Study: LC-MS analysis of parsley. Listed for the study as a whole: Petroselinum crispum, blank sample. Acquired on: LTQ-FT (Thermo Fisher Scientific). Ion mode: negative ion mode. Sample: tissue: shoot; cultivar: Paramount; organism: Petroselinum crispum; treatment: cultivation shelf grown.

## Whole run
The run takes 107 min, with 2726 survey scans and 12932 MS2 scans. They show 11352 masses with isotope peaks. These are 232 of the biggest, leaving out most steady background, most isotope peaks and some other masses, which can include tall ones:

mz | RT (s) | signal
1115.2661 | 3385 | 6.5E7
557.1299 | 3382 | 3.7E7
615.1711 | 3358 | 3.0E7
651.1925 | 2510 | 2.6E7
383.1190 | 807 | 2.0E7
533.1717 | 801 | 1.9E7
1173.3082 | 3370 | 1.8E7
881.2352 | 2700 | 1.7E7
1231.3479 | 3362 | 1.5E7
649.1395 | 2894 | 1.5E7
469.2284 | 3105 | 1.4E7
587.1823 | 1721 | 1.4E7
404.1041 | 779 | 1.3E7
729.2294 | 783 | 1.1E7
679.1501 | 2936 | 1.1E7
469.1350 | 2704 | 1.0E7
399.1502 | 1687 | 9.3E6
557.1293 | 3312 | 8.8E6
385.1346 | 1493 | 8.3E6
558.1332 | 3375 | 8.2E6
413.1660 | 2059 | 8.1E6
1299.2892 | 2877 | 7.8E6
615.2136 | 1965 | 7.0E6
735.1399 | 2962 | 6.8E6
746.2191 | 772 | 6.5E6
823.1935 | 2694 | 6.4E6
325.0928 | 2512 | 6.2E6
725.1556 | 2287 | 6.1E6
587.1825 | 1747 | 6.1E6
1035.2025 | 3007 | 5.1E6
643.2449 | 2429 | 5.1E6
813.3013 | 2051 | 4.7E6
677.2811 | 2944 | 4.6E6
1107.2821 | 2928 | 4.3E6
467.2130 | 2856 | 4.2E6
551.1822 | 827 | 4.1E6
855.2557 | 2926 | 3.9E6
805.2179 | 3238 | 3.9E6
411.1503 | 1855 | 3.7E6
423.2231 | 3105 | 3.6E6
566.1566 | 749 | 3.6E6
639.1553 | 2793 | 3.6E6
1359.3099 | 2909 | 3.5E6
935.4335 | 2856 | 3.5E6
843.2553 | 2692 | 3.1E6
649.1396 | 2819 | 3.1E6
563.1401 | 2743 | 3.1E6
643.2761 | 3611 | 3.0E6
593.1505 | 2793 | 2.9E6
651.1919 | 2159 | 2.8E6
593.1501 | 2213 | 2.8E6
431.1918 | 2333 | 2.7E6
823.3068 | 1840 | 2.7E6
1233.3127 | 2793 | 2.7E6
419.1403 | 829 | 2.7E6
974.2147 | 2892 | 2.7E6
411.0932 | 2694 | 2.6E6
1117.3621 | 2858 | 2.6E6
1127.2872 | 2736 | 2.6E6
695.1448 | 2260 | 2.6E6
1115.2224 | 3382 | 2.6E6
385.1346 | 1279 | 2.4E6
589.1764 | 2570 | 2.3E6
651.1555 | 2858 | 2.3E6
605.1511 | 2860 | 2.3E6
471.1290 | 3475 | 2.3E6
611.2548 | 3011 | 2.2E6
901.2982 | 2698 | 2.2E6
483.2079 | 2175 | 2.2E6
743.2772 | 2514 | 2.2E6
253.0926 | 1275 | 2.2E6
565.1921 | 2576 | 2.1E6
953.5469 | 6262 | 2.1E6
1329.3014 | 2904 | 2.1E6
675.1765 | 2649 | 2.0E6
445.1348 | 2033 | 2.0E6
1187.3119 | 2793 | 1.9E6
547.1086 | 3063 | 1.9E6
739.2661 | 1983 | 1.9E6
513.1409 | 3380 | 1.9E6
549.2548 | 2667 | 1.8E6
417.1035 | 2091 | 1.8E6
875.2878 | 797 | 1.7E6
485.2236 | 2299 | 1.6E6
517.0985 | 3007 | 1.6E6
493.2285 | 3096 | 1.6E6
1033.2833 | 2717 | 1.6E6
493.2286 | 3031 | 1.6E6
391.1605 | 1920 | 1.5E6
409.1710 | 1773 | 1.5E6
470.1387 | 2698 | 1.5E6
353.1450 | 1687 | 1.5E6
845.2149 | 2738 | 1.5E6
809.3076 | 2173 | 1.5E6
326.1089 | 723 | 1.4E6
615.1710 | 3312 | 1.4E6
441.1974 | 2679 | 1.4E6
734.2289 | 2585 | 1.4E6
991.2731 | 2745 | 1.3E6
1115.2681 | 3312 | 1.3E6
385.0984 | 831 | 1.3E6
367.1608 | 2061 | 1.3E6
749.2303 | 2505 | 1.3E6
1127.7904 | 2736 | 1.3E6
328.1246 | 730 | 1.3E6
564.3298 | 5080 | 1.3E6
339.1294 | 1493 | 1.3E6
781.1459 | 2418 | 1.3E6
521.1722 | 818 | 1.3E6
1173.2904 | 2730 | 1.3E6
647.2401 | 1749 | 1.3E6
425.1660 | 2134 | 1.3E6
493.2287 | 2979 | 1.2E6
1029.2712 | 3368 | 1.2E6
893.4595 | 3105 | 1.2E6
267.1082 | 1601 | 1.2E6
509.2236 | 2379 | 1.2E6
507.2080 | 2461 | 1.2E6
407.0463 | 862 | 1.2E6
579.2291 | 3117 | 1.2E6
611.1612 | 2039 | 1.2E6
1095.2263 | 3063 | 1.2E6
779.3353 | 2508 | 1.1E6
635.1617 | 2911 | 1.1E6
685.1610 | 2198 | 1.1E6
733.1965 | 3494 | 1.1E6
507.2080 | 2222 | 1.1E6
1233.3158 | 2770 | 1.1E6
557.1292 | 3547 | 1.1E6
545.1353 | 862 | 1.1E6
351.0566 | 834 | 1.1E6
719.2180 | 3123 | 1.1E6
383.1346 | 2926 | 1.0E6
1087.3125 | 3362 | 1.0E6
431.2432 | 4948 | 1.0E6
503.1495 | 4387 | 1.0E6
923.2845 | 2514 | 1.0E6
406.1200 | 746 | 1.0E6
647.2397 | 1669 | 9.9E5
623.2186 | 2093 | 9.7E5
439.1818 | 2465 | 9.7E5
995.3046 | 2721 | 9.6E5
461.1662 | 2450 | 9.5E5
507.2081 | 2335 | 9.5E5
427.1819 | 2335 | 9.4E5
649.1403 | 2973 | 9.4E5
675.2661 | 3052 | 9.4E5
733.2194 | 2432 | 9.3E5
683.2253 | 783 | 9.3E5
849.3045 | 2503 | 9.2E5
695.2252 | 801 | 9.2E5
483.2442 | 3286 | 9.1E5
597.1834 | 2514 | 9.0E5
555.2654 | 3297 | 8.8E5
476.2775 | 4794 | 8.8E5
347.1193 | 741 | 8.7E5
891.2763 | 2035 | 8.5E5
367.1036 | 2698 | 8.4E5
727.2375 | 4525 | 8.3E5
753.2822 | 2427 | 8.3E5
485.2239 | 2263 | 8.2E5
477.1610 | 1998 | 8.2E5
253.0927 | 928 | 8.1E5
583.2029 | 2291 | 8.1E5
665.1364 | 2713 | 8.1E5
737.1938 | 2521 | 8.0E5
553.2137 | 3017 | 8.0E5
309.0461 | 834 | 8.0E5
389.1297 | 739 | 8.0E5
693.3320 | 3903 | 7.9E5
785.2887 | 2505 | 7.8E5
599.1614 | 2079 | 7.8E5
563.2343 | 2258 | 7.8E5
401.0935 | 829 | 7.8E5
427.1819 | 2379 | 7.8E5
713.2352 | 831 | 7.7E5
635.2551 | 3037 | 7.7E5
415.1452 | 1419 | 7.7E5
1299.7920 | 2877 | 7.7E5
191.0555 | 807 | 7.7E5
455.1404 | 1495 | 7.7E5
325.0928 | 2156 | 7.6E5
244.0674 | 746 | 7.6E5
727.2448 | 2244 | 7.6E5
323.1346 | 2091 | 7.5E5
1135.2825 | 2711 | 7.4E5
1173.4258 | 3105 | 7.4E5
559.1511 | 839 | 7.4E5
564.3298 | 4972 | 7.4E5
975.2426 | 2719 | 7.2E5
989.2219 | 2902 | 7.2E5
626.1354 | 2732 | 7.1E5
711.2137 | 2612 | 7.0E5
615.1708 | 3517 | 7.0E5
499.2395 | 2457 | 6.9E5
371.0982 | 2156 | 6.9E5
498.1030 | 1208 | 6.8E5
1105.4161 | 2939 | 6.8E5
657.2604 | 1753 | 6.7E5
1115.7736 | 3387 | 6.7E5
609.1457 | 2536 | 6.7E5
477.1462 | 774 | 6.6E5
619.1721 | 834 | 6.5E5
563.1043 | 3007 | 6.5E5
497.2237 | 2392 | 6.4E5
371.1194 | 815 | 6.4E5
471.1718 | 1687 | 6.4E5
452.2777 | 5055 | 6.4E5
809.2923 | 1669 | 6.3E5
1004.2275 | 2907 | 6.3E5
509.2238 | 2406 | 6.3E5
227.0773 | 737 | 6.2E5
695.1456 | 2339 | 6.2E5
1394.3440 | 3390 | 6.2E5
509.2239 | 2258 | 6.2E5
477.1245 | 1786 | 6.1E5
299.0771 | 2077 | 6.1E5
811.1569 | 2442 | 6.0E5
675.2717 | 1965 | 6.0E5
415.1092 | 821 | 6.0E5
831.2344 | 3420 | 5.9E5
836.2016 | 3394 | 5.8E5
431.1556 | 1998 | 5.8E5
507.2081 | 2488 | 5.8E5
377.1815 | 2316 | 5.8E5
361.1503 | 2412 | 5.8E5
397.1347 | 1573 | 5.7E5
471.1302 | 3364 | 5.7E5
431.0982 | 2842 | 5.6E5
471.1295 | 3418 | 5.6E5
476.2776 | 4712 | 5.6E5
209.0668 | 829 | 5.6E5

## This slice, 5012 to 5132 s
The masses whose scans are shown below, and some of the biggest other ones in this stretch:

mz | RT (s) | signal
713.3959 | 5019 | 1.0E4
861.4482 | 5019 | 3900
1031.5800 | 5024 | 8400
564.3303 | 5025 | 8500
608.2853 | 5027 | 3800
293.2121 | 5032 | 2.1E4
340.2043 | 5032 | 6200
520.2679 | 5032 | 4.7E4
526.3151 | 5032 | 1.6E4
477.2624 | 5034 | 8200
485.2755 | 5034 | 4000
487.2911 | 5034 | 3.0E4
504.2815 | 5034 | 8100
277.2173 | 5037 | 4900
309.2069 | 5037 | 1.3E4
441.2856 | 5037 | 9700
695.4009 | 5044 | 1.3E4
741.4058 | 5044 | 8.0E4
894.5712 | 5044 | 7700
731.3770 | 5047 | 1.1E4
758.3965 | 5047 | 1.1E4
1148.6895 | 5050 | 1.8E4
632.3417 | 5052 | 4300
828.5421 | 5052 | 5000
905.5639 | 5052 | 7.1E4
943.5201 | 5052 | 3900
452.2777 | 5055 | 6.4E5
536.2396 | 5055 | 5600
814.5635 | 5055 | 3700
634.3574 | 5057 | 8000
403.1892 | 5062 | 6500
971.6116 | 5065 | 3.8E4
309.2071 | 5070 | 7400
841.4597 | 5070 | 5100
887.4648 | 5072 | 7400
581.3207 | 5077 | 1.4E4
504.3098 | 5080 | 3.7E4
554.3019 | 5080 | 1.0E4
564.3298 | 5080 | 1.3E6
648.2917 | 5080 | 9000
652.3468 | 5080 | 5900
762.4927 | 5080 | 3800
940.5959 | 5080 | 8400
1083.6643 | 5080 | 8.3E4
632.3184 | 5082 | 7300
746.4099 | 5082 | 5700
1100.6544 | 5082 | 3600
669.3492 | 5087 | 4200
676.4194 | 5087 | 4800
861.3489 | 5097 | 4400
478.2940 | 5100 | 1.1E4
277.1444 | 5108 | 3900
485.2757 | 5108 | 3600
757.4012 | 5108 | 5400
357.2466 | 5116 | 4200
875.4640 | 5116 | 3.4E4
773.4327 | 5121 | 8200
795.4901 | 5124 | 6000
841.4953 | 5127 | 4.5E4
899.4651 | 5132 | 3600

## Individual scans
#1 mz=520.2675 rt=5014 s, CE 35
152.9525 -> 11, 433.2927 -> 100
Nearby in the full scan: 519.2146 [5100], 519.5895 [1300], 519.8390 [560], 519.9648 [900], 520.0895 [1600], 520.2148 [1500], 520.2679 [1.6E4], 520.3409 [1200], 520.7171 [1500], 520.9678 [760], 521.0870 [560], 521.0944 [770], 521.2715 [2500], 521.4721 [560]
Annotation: Candidate ion formulas, none certain: C32H39FNO2S-, score 0.11.

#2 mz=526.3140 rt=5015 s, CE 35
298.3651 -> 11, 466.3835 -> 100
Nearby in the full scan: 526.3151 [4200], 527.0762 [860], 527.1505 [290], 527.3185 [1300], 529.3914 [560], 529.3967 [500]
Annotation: Ion formula probably C24H49NO9P-. This scan alone may not settle the call. Some main peaks are unassigned, so the spectrum may be mixed.

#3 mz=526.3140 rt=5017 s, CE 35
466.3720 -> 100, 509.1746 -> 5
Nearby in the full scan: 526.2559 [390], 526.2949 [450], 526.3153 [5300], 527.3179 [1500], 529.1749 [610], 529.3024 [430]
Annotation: Ion formula probably C24H49NO9P-. Some main peaks are unassigned, so the spectrum may be mixed.

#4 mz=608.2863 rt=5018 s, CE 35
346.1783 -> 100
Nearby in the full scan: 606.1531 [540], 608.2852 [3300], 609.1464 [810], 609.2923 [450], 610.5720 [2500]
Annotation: Candidate ion formulas, none certain: C27H47NO12P-, score 0.23.

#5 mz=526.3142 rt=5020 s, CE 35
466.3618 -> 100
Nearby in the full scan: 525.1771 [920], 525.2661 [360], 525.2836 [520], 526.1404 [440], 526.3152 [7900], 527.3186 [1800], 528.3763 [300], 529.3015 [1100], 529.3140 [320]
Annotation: Ion formula probably C24H49NO9P-. This scan alone may not settle the call. Some main peaks are unassigned, so the spectrum may be mixed.

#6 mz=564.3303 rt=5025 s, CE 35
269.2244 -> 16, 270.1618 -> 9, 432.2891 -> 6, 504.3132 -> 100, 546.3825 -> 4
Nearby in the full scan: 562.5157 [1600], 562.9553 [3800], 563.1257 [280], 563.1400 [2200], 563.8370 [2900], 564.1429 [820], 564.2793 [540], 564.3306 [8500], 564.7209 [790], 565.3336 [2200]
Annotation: Ion formula probably C27H51NO9P-. This scan alone may not settle the call.

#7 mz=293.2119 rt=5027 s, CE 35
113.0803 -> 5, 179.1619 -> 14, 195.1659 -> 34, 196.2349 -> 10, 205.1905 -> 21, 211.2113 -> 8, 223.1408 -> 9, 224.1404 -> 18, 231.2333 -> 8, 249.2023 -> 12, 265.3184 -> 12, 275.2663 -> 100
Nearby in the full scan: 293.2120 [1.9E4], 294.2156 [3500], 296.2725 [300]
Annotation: Ion formula probably C18H29O3-. Some main peaks are unassigned, so the spectrum may be mixed.

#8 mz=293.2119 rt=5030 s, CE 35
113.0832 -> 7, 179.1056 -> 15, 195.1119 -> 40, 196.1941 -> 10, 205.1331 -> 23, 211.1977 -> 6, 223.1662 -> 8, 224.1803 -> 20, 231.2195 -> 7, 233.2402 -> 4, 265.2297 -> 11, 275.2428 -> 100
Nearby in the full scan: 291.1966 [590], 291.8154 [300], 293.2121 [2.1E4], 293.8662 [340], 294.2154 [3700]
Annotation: Ion formula probably C18H29O3-. Some main peaks are unassigned, so the spectrum may be mixed.

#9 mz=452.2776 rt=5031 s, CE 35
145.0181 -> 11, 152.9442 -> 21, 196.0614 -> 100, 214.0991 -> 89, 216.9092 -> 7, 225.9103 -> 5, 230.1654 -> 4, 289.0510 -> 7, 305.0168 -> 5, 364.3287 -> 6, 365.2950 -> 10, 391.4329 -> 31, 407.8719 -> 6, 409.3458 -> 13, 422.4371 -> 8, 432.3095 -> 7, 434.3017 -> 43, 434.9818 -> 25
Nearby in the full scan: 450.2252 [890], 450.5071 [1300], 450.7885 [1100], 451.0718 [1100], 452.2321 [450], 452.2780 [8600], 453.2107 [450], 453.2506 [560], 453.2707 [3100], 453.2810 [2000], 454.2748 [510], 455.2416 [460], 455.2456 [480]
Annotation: Ion formula probably C21H43NO7P-. This scan alone may not settle the call. Estimated probability 0.82.
Annotated peaks:
196.0614 C9H10NO4-
214.0991 C14H14O2-•

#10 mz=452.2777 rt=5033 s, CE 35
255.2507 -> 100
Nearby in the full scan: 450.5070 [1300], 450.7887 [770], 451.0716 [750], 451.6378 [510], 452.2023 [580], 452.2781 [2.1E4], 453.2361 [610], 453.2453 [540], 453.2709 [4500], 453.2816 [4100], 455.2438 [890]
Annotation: Ion formula probably C21H43NO7P-. This scan alone may not settle the call.

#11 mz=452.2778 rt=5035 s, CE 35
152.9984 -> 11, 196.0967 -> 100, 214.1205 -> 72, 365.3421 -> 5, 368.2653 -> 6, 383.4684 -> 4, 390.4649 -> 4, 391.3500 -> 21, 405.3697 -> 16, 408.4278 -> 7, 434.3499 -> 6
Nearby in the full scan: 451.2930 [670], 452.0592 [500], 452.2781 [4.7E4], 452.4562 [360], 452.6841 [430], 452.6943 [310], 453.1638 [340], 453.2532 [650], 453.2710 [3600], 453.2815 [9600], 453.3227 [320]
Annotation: Ion formula probably C21H43NO7P-.

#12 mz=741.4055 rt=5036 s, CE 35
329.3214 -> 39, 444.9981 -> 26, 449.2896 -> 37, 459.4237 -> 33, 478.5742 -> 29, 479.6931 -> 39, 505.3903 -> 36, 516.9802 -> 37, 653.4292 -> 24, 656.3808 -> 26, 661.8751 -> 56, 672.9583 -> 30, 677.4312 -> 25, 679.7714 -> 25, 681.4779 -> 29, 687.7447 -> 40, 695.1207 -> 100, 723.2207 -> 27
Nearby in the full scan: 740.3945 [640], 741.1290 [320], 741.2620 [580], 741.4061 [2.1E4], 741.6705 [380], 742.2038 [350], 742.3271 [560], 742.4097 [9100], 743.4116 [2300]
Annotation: Ion formula probably C38H61O14-. Some main peaks are unassigned, so the spectrum may be mixed.

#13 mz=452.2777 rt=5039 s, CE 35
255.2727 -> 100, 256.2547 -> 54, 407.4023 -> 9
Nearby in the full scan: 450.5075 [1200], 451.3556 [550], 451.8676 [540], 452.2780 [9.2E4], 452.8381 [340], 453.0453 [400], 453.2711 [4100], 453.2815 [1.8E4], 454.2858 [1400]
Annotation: Ion formula probably C21H43NO7P-. This scan alone may not settle the call.

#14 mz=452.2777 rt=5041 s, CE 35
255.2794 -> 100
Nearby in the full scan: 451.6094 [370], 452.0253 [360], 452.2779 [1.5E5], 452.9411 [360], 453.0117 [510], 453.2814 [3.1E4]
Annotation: Ion formula probably C21H43NO7P-. This scan alone may not settle the call.

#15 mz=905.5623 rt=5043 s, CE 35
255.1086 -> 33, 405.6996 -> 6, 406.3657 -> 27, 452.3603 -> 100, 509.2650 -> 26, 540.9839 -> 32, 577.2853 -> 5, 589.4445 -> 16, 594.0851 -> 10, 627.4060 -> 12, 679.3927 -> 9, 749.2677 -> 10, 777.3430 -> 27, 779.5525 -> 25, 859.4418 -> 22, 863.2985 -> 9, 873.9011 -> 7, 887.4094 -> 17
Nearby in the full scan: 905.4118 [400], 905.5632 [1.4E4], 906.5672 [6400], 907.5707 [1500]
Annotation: A weak lead: LPE 16:0, C21H44NO7P, [2M-H]-. Another ion of the same compound would help confirm this. Estimated probability 0.50.
Annotated peaks:
255.1086 C9H19O8-
452.3603 C23H50NO7-
589.4445 C31H61N2O8-

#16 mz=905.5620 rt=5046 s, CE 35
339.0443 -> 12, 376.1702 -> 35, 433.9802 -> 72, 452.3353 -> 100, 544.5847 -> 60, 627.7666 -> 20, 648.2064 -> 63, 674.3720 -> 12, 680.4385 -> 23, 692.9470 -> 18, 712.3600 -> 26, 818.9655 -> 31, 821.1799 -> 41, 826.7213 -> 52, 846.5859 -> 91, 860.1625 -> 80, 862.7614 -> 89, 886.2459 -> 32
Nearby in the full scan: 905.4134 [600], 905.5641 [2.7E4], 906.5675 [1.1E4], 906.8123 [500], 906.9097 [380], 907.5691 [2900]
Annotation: Ion formula probably C42H87N2O14P2-. Another ion of the same compound would help confirm this. Some main peaks are unassigned, so the spectrum may be mixed.

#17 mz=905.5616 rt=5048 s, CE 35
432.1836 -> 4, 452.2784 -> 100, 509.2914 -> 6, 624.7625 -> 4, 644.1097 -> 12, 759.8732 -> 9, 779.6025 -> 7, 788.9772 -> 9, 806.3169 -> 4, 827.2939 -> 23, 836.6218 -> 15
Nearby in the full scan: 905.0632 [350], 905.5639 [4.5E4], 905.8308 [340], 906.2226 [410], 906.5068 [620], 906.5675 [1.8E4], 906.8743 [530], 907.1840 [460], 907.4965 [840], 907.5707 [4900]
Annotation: Ion formula probably C42H87N2O14P2-. Another ion of the same compound would help confirm this. Estimated probability 0.75.
Annotated peaks:
452.2784 C21H43NO7P-
509.2914 C23H47N2O6P2-
779.6025 C41H83N2O11-

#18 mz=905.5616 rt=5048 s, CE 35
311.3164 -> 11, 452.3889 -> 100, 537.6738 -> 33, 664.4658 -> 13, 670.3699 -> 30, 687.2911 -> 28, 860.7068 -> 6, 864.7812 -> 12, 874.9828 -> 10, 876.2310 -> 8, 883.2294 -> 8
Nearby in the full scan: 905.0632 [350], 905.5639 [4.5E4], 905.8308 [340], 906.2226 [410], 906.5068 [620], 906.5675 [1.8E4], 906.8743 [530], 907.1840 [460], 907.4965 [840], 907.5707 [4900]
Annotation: A weak lead: LPE 16:0, C21H44NO7P, [2M-H]-. Another ion of the same compound would help confirm this. Estimated probability 0.60.
Annotated peaks:
664.4658 C34H66NO11-
670.3699 C27H62NO13P2-

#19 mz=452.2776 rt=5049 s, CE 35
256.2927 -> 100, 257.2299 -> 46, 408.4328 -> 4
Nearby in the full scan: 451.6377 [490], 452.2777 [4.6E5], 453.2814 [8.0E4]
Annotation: Ion formula probably C21H43NO7P-. This scan alone may not settle the call. Some main peaks are unassigned, so the spectrum may be mixed.

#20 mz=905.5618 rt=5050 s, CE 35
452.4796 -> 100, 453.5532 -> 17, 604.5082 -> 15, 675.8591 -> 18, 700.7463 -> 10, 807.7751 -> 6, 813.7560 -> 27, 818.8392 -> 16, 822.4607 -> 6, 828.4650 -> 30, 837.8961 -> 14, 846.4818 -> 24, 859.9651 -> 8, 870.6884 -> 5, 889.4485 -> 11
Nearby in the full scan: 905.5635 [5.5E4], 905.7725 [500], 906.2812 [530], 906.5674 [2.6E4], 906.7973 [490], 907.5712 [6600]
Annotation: Ion formula probably C42H87N2O14P2-. Another ion of the same compound would help confirm this. Some main peaks are unassigned, so the spectrum may be mixed.

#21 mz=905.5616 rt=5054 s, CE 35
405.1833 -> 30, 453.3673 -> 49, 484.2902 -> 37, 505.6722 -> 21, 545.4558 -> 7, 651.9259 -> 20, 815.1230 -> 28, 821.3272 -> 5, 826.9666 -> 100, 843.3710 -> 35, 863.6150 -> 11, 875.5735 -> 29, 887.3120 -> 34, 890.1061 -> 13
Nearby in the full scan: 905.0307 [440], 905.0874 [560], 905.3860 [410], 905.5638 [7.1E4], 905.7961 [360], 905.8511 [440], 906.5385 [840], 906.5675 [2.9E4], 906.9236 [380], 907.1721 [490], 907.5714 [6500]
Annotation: Ion formula probably C42H87N2O14P2-. Another ion of the same compound would help confirm this. Some main peaks are unassigned, so the spectrum may be mixed.

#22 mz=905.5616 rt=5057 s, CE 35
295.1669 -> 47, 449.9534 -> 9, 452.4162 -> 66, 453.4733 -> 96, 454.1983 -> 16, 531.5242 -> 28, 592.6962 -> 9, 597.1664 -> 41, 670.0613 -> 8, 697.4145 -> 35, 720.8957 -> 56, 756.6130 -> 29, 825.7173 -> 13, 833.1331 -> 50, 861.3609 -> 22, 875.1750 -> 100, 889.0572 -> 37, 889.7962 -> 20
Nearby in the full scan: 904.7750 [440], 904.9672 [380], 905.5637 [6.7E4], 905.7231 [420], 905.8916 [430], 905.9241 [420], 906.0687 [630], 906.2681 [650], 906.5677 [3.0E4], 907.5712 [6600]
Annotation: Ion formula probably C42H87N2O14P2-. Another ion of the same compound would help confirm this. Some main peaks are unassigned, so the spectrum may be mixed.

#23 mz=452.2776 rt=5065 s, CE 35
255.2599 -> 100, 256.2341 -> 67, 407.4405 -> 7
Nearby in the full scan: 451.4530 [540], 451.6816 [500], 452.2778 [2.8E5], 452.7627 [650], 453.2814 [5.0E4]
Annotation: Ion formula probably C21H43NO7P-. This scan alone may not settle the call. Some main peaks are unassigned, so the spectrum may be mixed.

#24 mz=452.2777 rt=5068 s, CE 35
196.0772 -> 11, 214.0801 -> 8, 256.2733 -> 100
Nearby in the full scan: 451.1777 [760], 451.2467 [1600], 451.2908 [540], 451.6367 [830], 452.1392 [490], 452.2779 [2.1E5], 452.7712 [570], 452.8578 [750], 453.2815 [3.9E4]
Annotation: Ion formula probably C21H43NO7P-. This scan alone may not settle the call.

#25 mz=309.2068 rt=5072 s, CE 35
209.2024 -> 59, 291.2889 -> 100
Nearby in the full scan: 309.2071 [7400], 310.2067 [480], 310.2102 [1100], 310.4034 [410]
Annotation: Ion formula probably C18H29O4-. Some main peaks are unassigned, so the spectrum may be mixed.

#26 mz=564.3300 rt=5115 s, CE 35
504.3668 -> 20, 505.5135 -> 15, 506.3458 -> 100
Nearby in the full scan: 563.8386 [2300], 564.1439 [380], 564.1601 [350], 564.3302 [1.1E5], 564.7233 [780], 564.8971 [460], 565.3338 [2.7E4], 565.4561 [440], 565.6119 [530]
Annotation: Ion formula probably C27H51NO9P-. This scan alone may not settle the call.

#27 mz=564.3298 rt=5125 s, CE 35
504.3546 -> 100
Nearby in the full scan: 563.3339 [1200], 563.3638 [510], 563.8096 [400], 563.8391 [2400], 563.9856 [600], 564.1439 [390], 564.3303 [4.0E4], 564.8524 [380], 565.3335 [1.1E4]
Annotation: Ion formula probably C27H51NO9P-.

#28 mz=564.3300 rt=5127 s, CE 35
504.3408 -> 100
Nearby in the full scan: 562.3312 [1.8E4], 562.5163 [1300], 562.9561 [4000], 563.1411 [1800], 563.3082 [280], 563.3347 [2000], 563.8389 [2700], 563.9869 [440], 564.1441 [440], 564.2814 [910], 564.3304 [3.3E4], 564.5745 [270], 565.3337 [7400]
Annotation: Ion formula probably C27H51NO9P-. This scan alone may not settle the call. Some main peaks are unassigned, so the spectrum may be mixed.

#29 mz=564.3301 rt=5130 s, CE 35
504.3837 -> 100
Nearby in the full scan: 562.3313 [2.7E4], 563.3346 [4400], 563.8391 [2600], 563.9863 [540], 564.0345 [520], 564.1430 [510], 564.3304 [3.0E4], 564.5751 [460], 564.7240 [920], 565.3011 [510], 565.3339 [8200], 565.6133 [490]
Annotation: Ion formula probably C27H51NO9P-. This scan alone may not settle the call. Some main peaks are unassigned, so the spectrum may be mixed.

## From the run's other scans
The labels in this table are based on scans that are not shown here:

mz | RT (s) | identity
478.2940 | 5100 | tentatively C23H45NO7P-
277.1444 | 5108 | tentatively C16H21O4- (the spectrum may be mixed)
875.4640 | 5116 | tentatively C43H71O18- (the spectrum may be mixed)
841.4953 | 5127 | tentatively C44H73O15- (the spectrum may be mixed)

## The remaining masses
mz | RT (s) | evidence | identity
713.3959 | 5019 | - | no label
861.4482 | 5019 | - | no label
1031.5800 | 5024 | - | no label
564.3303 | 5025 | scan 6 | tentatively C27H51NO9P-
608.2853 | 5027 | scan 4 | no label
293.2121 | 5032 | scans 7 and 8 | tentatively C18H29O3- (the spectrum may be mixed)
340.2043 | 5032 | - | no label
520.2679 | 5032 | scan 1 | no label
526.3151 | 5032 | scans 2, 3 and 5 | tentatively C24H49NO9P- (the spectrum may be mixed)
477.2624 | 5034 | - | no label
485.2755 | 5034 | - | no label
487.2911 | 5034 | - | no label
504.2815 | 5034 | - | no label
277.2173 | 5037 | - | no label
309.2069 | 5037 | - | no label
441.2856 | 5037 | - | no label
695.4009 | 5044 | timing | probably [M-H]- of the molecule that gives 741.4058 (tentatively C37H60O12)
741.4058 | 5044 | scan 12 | tentatively C38H61O14- (the spectrum may be mixed), which with 695.4009, 731.3770 and 758.3965 fits [M+HCOO]- of C37H60O12
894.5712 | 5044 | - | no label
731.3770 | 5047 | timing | probably [M+Cl]- of the molecule that gives 741.4058 (tentatively C37H60O12)
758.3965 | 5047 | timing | probably [M+NO3]- of the molecule that gives 741.4058 (tentatively C37H60O12)
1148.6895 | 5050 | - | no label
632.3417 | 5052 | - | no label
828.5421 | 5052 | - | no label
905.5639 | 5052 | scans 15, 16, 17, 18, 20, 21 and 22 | tentatively LPE 16:0, C21H44NO7P [2M-H]-
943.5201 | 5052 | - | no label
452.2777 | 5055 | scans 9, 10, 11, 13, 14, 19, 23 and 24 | tentatively C21H43NO7P-
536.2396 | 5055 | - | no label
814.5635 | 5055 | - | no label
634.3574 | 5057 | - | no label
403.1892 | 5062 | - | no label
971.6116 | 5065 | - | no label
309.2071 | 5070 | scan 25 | tentatively C18H29O4- (the spectrum may be mixed)
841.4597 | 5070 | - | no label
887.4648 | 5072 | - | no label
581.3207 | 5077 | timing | probably [M+NO3]- of the molecule that gives 564.3298 (tentatively C26H50NO7P)
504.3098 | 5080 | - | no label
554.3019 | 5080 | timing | probably [M+Cl]- of the molecule that gives 564.3298 (tentatively C26H50NO7P)
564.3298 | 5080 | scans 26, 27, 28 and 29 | tentatively C27H51NO9P-, which with 554.3019, 581.3207 and 632.3184 fits [M+HCOO]- of C26H50NO7P
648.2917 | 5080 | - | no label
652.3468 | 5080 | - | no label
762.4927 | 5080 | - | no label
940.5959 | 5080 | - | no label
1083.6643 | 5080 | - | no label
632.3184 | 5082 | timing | probably [M+HCOO+HCOONa]- of the molecule that gives 564.3298 (tentatively C26H50NO7P)
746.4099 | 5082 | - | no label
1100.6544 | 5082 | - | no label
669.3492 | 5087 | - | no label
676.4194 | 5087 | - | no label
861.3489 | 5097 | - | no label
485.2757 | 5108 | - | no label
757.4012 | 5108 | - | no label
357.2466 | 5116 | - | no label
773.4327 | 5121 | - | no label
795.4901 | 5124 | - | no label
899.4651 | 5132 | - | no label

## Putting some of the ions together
- At 5044 s, 4 masses probably come from one molecule, C37H60O12: 741.4058 [M+HCOO]-, 695.4009 [M-H]-, 731.3770 [M+Cl]- and 758.3965 [M+NO3]-.
- At 5080 s, 4 masses probably come from one molecule, C26H50NO7P: 564.3298 [M+HCOO]-, 554.3019 [M+Cl]-, 581.3207 [M+NO3]- and 632.3184 [M+HCOO+HCOONa]-.